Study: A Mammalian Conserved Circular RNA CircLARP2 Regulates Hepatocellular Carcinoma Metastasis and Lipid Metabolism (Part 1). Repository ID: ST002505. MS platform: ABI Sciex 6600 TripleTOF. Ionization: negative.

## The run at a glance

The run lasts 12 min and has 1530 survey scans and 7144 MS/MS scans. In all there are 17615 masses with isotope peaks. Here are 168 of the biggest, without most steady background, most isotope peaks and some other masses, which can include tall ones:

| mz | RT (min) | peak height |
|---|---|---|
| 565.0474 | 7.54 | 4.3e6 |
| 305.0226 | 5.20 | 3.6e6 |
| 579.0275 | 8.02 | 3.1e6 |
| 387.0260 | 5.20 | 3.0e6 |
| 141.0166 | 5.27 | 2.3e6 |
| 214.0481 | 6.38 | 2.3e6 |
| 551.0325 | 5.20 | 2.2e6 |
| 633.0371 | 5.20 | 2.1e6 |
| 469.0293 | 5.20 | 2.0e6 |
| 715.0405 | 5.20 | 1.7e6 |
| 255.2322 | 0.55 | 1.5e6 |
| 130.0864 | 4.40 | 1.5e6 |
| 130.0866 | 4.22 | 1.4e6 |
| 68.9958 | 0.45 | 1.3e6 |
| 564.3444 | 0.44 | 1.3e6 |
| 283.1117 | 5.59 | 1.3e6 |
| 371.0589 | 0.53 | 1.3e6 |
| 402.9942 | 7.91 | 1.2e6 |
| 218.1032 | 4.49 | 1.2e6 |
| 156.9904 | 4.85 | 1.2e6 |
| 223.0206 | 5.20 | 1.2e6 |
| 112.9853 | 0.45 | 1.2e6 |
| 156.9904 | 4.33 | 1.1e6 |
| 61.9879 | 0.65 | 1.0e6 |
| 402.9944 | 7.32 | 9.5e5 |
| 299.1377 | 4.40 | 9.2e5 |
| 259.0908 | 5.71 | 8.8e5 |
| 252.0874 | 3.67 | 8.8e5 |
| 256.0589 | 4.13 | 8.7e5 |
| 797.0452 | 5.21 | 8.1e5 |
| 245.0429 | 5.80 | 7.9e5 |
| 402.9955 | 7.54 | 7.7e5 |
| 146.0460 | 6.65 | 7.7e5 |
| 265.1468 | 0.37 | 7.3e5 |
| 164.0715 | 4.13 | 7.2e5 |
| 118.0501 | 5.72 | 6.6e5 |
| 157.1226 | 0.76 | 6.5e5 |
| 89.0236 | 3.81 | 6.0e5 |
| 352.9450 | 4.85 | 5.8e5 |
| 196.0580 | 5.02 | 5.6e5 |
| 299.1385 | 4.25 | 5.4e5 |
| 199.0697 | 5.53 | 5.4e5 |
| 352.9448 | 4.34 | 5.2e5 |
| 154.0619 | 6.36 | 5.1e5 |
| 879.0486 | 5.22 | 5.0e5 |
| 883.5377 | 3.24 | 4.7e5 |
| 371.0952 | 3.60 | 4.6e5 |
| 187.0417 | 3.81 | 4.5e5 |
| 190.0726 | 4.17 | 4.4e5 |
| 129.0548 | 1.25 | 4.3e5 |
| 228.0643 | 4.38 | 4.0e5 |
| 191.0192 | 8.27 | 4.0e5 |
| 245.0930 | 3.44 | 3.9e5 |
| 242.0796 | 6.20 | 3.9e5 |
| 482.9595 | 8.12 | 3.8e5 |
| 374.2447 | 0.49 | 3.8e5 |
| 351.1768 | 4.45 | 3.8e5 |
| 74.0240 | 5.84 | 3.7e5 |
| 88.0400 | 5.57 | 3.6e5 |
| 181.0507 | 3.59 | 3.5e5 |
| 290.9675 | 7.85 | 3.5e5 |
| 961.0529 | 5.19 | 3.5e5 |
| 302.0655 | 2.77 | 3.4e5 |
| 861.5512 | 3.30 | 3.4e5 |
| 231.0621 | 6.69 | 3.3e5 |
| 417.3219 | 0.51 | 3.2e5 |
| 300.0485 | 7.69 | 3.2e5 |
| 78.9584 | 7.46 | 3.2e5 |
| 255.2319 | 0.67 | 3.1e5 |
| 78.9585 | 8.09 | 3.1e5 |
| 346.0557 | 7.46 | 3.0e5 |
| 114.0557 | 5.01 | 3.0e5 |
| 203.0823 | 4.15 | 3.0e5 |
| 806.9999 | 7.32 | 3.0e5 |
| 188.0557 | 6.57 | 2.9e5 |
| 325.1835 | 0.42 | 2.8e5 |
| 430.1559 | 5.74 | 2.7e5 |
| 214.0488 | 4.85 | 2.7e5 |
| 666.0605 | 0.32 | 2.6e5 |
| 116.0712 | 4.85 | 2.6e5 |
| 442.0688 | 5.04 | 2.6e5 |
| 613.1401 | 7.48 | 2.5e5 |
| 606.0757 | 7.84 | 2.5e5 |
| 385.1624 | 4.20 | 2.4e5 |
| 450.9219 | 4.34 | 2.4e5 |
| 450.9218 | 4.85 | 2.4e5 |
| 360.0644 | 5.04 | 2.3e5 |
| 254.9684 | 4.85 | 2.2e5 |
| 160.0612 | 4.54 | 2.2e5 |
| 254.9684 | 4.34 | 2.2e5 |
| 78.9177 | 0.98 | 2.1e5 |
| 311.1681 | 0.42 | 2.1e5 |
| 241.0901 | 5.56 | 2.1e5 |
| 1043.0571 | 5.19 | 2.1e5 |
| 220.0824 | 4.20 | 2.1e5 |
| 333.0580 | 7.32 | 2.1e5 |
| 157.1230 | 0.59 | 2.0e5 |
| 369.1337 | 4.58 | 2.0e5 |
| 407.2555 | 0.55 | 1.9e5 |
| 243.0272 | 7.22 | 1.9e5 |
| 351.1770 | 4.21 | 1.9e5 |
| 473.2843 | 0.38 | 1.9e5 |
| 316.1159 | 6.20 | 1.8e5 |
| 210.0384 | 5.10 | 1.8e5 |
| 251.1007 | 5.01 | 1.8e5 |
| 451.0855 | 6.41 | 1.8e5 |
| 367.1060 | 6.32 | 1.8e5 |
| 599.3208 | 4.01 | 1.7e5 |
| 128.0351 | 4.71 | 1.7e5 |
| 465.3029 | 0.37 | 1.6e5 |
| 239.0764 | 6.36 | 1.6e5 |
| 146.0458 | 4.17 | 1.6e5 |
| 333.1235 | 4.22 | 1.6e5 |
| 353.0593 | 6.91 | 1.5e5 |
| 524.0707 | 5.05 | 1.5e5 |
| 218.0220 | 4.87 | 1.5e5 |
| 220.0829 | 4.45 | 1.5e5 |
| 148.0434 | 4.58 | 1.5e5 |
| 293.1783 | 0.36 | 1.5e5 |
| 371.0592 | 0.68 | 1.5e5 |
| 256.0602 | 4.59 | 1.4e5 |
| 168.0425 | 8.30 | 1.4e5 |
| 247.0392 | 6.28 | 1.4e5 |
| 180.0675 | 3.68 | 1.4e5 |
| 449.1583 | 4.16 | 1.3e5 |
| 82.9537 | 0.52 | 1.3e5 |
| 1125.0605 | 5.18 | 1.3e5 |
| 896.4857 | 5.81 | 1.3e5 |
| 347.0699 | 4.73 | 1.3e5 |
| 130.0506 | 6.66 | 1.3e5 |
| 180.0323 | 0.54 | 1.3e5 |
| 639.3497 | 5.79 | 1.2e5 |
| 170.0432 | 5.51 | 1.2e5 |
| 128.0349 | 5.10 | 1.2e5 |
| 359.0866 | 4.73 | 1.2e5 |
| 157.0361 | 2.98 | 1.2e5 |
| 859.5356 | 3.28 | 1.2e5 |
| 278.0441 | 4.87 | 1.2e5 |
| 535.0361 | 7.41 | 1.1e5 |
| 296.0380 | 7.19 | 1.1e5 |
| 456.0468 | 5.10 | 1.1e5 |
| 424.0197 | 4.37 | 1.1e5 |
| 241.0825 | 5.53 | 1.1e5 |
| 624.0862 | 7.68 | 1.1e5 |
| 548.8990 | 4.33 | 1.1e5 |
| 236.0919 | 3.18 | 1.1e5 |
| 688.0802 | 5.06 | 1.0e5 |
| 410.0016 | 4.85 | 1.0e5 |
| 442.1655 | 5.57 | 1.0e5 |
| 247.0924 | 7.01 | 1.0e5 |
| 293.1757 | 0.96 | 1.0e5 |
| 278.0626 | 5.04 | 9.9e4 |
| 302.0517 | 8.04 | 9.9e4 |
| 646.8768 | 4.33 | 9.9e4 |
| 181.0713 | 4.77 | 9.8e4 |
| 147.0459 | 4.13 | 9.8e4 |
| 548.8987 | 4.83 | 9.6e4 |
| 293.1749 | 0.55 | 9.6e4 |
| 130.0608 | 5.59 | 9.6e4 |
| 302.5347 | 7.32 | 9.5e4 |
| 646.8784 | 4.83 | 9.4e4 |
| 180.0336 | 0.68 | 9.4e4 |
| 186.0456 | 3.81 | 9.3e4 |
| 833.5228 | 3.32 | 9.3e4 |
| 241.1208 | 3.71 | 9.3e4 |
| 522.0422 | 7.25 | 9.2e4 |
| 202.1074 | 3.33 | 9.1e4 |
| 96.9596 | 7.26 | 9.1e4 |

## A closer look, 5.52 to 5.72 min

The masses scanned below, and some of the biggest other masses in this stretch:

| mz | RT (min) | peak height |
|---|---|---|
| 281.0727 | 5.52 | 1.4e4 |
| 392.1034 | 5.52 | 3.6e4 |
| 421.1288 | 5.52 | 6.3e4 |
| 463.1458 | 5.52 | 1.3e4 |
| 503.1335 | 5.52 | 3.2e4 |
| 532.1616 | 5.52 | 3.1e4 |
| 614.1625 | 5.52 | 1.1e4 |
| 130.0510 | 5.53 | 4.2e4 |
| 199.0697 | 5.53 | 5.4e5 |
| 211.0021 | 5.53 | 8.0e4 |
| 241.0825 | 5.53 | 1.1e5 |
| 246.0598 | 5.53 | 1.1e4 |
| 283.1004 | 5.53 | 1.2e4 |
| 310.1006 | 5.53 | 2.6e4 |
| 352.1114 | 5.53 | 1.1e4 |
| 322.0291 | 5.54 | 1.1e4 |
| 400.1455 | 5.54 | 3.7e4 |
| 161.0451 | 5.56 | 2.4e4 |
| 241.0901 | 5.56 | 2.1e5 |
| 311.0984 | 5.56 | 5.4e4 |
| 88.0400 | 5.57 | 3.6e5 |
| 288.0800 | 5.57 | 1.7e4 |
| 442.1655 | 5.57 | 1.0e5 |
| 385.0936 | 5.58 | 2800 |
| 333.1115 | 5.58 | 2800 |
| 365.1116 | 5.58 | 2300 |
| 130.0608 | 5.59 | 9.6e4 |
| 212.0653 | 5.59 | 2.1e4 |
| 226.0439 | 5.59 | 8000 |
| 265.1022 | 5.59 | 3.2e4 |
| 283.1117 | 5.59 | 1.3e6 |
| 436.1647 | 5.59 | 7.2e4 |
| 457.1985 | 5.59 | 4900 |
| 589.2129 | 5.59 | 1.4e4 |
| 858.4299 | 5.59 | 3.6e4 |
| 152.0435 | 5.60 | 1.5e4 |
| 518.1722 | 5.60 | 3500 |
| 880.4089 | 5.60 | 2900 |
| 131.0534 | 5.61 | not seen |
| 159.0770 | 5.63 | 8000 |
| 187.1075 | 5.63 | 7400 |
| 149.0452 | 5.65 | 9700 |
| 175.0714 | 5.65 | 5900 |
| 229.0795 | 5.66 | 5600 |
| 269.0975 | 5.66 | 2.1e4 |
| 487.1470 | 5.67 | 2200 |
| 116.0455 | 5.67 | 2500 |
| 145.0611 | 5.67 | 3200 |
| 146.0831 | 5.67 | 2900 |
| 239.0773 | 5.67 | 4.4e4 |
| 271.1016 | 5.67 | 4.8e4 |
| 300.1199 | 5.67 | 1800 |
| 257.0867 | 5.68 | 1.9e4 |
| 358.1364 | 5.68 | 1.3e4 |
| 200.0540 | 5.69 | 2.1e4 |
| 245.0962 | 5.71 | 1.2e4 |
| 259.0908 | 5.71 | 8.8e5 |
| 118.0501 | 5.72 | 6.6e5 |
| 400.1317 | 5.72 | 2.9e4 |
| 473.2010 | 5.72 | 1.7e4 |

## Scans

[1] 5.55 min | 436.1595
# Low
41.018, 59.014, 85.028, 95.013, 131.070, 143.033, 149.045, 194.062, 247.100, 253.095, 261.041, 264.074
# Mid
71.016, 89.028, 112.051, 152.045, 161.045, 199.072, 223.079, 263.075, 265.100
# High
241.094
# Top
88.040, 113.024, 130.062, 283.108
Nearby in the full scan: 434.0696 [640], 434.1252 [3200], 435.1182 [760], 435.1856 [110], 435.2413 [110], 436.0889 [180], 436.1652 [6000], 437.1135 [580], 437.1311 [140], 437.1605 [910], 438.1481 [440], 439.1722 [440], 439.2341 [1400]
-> Low-mass fragments fit 113.024 C5H5O3-, 112.051 C4H6N3O-, 88.040 C3H6NO2-. Commonly read as 113.024 (hexuronic acid or hexose fragment), though other structures fit.

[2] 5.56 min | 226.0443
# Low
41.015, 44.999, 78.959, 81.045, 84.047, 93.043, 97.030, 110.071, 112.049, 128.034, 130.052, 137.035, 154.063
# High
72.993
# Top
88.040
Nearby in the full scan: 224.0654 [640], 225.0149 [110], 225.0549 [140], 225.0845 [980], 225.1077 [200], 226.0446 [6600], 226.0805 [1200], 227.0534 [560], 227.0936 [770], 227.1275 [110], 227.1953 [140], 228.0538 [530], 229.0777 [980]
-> Tentative composition C6H7F3N3O3-. Another ion of the same compound would help confirm this.
Peaks:
  72.993: C2HO3-
  88.040: C3H6NO2-

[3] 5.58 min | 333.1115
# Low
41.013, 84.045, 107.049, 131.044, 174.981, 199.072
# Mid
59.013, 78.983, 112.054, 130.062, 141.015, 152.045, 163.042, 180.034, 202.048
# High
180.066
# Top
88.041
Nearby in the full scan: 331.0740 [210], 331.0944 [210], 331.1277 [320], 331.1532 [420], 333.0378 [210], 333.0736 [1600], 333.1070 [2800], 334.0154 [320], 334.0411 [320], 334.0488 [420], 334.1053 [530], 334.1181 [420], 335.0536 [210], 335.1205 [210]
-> Low-mass fragments fit 88.041 C3H6NO2-, 59.013 C2H3O2-.

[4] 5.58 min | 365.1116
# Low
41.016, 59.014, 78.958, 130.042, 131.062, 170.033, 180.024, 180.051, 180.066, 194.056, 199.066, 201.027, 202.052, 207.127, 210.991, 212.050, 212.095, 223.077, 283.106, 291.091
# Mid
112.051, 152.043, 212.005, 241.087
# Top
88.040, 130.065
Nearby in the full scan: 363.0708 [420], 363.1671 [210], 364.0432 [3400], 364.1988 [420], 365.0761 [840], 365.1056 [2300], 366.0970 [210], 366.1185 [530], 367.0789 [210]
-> Low-mass fragments fit 112.051 C4H6N3O-, 88.040 C3H6NO2-.

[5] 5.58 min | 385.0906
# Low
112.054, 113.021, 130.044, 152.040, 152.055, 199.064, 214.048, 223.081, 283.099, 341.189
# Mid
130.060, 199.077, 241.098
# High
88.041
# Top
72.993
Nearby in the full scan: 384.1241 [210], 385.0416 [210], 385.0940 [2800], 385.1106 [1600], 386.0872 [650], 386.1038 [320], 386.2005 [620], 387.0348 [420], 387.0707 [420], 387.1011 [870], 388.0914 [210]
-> Low-mass fragments fit 88.041 C3H6NO2-, 72.993 C2HO3-.

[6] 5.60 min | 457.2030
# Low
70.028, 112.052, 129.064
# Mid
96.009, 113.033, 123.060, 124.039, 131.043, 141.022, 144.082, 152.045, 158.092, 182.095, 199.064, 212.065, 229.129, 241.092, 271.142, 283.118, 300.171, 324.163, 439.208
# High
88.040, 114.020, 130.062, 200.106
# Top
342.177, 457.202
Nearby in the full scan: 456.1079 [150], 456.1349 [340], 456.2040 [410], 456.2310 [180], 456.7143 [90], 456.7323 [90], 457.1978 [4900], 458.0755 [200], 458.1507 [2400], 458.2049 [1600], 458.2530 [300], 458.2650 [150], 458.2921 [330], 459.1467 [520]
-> Low-mass fragments fit 144.082 C10H10N-, 114.020 C4H4NO3-, 96.009 C4H2NO2-, 88.040 C3H6NO2-.

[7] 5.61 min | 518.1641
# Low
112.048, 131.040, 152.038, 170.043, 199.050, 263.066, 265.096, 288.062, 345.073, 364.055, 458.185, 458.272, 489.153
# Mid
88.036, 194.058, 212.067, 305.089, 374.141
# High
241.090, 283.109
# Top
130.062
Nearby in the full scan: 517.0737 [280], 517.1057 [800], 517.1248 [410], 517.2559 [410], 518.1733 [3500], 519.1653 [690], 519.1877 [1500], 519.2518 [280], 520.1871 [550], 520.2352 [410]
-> Candidate ion formulas, none certain: C21H32N3O8S2- 0.09.

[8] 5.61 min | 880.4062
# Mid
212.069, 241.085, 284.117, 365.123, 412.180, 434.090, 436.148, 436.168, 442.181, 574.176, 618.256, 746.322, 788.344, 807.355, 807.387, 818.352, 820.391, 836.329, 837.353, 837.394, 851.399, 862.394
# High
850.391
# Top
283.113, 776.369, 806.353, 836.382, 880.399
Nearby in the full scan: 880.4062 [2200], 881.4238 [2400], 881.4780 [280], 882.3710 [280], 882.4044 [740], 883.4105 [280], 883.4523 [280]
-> Losses from the precursor: H2O to 862.394, CH2O to 850.391.

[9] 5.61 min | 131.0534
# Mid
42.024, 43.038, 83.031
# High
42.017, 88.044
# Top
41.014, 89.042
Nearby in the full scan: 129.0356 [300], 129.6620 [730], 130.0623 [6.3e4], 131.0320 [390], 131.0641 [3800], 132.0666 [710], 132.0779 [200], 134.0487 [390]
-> Tentative composition C6H11OS-. Much of the strong signal is not assigned to this ion.

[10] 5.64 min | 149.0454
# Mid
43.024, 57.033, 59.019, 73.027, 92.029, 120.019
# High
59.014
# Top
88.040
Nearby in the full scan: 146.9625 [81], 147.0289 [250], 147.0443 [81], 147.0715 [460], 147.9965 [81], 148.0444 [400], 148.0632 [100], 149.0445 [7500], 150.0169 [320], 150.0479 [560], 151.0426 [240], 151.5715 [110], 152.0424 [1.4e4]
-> The ion is C5H9O5-. Much of the strong signal is not assigned to this ion.

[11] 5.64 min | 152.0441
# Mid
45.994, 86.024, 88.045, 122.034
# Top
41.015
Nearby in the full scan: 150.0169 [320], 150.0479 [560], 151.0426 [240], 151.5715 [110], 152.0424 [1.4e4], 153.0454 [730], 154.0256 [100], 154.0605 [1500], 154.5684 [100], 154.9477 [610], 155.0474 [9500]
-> Low-mass fragments fit 86.024 C3H4NO2-. Candidate ion formulas, none certain: C4H5F3N3- 0.15.

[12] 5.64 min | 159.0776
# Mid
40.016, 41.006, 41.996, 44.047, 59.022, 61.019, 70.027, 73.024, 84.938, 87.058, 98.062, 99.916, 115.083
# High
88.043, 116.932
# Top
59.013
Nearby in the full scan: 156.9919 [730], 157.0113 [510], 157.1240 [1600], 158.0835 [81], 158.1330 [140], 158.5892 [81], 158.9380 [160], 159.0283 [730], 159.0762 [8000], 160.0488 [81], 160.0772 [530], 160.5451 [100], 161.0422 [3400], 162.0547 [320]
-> C6H11N2O3-; most likely C6H12N2O3 as [M-H]-. No structure assigned. Much of the strong signal is not assigned to this ion.

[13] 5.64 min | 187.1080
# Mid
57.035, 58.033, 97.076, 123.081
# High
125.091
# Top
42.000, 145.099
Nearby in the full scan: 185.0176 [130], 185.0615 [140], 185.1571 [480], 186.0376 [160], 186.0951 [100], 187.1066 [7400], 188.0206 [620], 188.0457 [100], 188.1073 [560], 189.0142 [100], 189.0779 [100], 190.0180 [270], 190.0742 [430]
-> Tentatively N-alpha-acetyllysine, CC(=O)NC(CCCCN)C(=O)O (C8H16N2O3, [M-H]-). Class: Carboxylic acids and derivatives.
Ranked candidates for C8H16N2O3 [M-H]-:
  N-alpha-acetyllysine, CC(=O)NC(CCCCN)C(=O)O, p=66%
  something else, p=34%
Peaks:
  42.000: CNO-
  57.035: C3H5O-
  145.099: C6H13N2O2-

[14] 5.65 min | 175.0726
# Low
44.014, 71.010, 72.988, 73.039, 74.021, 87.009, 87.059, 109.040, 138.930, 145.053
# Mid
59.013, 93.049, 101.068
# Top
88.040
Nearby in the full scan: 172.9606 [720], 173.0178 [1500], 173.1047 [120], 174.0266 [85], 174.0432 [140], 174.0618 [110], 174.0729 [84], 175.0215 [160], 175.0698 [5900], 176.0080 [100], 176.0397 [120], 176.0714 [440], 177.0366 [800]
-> Candidate ion formulas, none certain: C6H11N2O4- 0.63. Top candidate: [M-H]- of C6H12N2O4. If C6H11N2O4-: assigned product ions: 88.040 C3H6NO2-, 59.013 C2H3O2-.

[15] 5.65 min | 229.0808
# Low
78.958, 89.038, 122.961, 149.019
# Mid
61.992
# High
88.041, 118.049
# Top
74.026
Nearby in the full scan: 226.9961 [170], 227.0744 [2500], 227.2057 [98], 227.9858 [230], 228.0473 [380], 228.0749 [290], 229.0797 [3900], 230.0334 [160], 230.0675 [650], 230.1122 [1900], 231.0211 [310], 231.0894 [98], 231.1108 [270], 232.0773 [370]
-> Low-mass fragments fit 88.041 C3H6NO2-, 74.026 C2H4NO2-. Commonly read as 74.026 (glycinate), though other structures fit.

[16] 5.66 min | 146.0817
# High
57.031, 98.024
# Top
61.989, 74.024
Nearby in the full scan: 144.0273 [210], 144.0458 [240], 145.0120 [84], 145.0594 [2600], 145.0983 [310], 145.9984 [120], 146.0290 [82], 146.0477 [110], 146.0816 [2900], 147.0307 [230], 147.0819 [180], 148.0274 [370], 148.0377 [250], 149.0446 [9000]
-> The ion is C6H12NO3-.
Peaks:
  74.024: C2H4NO2-
  98.024: C4H4NO2-

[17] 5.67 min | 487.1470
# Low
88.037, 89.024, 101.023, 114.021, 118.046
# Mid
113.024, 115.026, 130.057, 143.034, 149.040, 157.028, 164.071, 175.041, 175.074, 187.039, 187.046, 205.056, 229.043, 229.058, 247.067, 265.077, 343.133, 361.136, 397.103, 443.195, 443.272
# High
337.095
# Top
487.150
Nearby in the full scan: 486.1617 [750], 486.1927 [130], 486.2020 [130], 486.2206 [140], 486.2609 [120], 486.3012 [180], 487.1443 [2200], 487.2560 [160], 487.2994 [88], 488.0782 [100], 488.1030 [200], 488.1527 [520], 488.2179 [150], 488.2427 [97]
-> Low-mass fragments fit 113.024 C5H5O3-, 89.024 C3H5O3-. Commonly read as 113.024 (hexuronic acid or hexose fragment), though other structures fit. Candidate ion formulas, none certain: C22H23N4O9- 0.09.

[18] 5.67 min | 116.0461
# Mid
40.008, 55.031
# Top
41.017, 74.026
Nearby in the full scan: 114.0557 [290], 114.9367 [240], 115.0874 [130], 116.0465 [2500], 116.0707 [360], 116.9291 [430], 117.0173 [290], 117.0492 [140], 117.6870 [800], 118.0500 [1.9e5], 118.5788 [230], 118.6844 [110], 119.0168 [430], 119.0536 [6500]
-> The ion is C3H6N3O2-. Class: Carboxylic acids and derivatives.
Peaks:
  55.031: C2H3N2-
  74.026: C2H4NO2-

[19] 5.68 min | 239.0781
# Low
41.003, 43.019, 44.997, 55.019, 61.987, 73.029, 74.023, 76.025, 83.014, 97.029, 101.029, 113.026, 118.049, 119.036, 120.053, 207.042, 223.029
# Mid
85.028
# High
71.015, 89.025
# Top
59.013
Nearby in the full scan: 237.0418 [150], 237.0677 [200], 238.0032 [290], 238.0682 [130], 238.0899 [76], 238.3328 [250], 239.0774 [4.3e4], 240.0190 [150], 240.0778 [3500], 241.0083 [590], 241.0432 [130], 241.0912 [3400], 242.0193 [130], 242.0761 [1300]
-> The ion is C8H15O8-.
Ranked candidates for C8H16O8 [M-H]-:
  2-(2,2-dihydroxyethoxy)-6-(hydroxymethyl)oxane-3,4,5-triol, OCC1OC(OCC(O)O)C(O)C(O)C1O, p=11%
  glycero-galacto-Octulose, OCC(O)C1OC(O)(CO)C(O)C(O)C1O, p=6%
  2-(1,2-dihydroxyethoxy)-6-(hydroxymethyl)oxane-3,4,5-triol, OCC(O)OC1OC(CO)C(O)C(O)C1O, p=5%
  6-(1,2,3-trihydroxypropyl)oxane-2,3,4,5-tetrol, OCC(O)C(O)C1OC(O)C(O)C(O)C1O, p=4%
  something else, p=74%
Peaks:
  55.019: C3H3O-
  59.013: C2H3O2-
  73.029: C3H5O2-
  85.028: C4H5O2-
  89.025: C3H5O3-
  119.036: C4H7O4-

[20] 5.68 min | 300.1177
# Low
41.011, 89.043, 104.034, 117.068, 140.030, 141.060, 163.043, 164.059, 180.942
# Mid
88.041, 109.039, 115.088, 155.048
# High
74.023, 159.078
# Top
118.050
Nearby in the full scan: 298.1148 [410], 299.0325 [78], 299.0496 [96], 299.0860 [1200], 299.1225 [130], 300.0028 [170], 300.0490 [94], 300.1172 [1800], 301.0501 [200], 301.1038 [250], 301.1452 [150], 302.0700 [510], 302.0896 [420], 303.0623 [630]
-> Low-mass fragments fit 118.050 C4H8NO3-, 115.088 C5H11N2O-, 88.041 C3H6NO2-.

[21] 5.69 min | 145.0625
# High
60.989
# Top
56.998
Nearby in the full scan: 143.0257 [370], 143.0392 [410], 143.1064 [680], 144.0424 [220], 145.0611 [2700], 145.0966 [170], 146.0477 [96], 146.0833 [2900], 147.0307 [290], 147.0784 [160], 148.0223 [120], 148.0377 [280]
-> C5H9N2O3-; most likely C5H10N2O3 as [M-H]-. No structure assigned. Class: Carboxylic acids and derivatives. This scan alone may not settle the call.
Peaks:
  56.998: C2HO2-

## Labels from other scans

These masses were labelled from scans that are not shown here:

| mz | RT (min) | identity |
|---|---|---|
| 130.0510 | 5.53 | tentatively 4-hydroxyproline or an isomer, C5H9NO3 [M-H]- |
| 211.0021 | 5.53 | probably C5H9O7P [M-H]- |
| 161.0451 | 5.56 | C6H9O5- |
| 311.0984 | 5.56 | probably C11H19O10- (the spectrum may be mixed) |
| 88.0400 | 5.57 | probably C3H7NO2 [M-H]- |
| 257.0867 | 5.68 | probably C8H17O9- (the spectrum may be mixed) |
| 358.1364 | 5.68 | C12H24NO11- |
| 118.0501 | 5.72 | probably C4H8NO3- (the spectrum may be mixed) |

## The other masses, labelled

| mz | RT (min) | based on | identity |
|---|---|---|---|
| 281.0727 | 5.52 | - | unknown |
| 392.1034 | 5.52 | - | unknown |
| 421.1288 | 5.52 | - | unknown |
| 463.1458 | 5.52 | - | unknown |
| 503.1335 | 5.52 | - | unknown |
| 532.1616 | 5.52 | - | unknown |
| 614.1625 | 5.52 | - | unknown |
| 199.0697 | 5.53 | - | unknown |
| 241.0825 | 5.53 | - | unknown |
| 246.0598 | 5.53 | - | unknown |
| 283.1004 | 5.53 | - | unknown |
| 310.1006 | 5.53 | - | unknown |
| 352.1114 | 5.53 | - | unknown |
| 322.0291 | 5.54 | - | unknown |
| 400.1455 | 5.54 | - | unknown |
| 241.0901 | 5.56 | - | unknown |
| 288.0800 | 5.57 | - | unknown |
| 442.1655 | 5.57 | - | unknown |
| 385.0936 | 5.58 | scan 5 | unknown |
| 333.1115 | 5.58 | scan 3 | unknown |
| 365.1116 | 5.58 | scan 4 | unknown |
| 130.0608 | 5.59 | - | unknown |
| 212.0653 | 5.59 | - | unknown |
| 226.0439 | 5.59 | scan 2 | tentatively C6H7F3N3O3- |
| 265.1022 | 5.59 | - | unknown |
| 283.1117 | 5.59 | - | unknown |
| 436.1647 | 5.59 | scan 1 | unknown |
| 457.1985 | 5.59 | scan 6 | unknown |
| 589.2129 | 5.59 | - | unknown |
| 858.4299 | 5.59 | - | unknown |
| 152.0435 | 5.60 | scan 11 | unknown |
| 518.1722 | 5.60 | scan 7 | unknown |
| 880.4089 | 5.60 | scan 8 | unknown |
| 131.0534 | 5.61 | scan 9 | tentatively C6H11OS- (the spectrum may be mixed) (not in the survey scan, so doubtful) |
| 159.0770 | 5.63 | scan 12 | probably C6H12N2O3 [M-H]- (the spectrum may be mixed) |
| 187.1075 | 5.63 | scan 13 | tentatively N-alpha-acetyllysine, C8H16N2O3 [M-H]- |
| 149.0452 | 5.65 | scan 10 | probably C5H9O5- (the spectrum may be mixed) |
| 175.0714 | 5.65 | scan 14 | unknown |
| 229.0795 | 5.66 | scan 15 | unknown |
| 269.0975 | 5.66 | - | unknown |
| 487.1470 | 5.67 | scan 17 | unknown |
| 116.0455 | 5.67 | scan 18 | C3H6N3O2- |
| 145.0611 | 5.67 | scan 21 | probably C5H10N2O3 [M-H]- |
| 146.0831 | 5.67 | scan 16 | C6H12NO3- |
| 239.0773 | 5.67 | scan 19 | C8H15O8- |
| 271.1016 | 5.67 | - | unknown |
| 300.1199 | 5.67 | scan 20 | unknown |
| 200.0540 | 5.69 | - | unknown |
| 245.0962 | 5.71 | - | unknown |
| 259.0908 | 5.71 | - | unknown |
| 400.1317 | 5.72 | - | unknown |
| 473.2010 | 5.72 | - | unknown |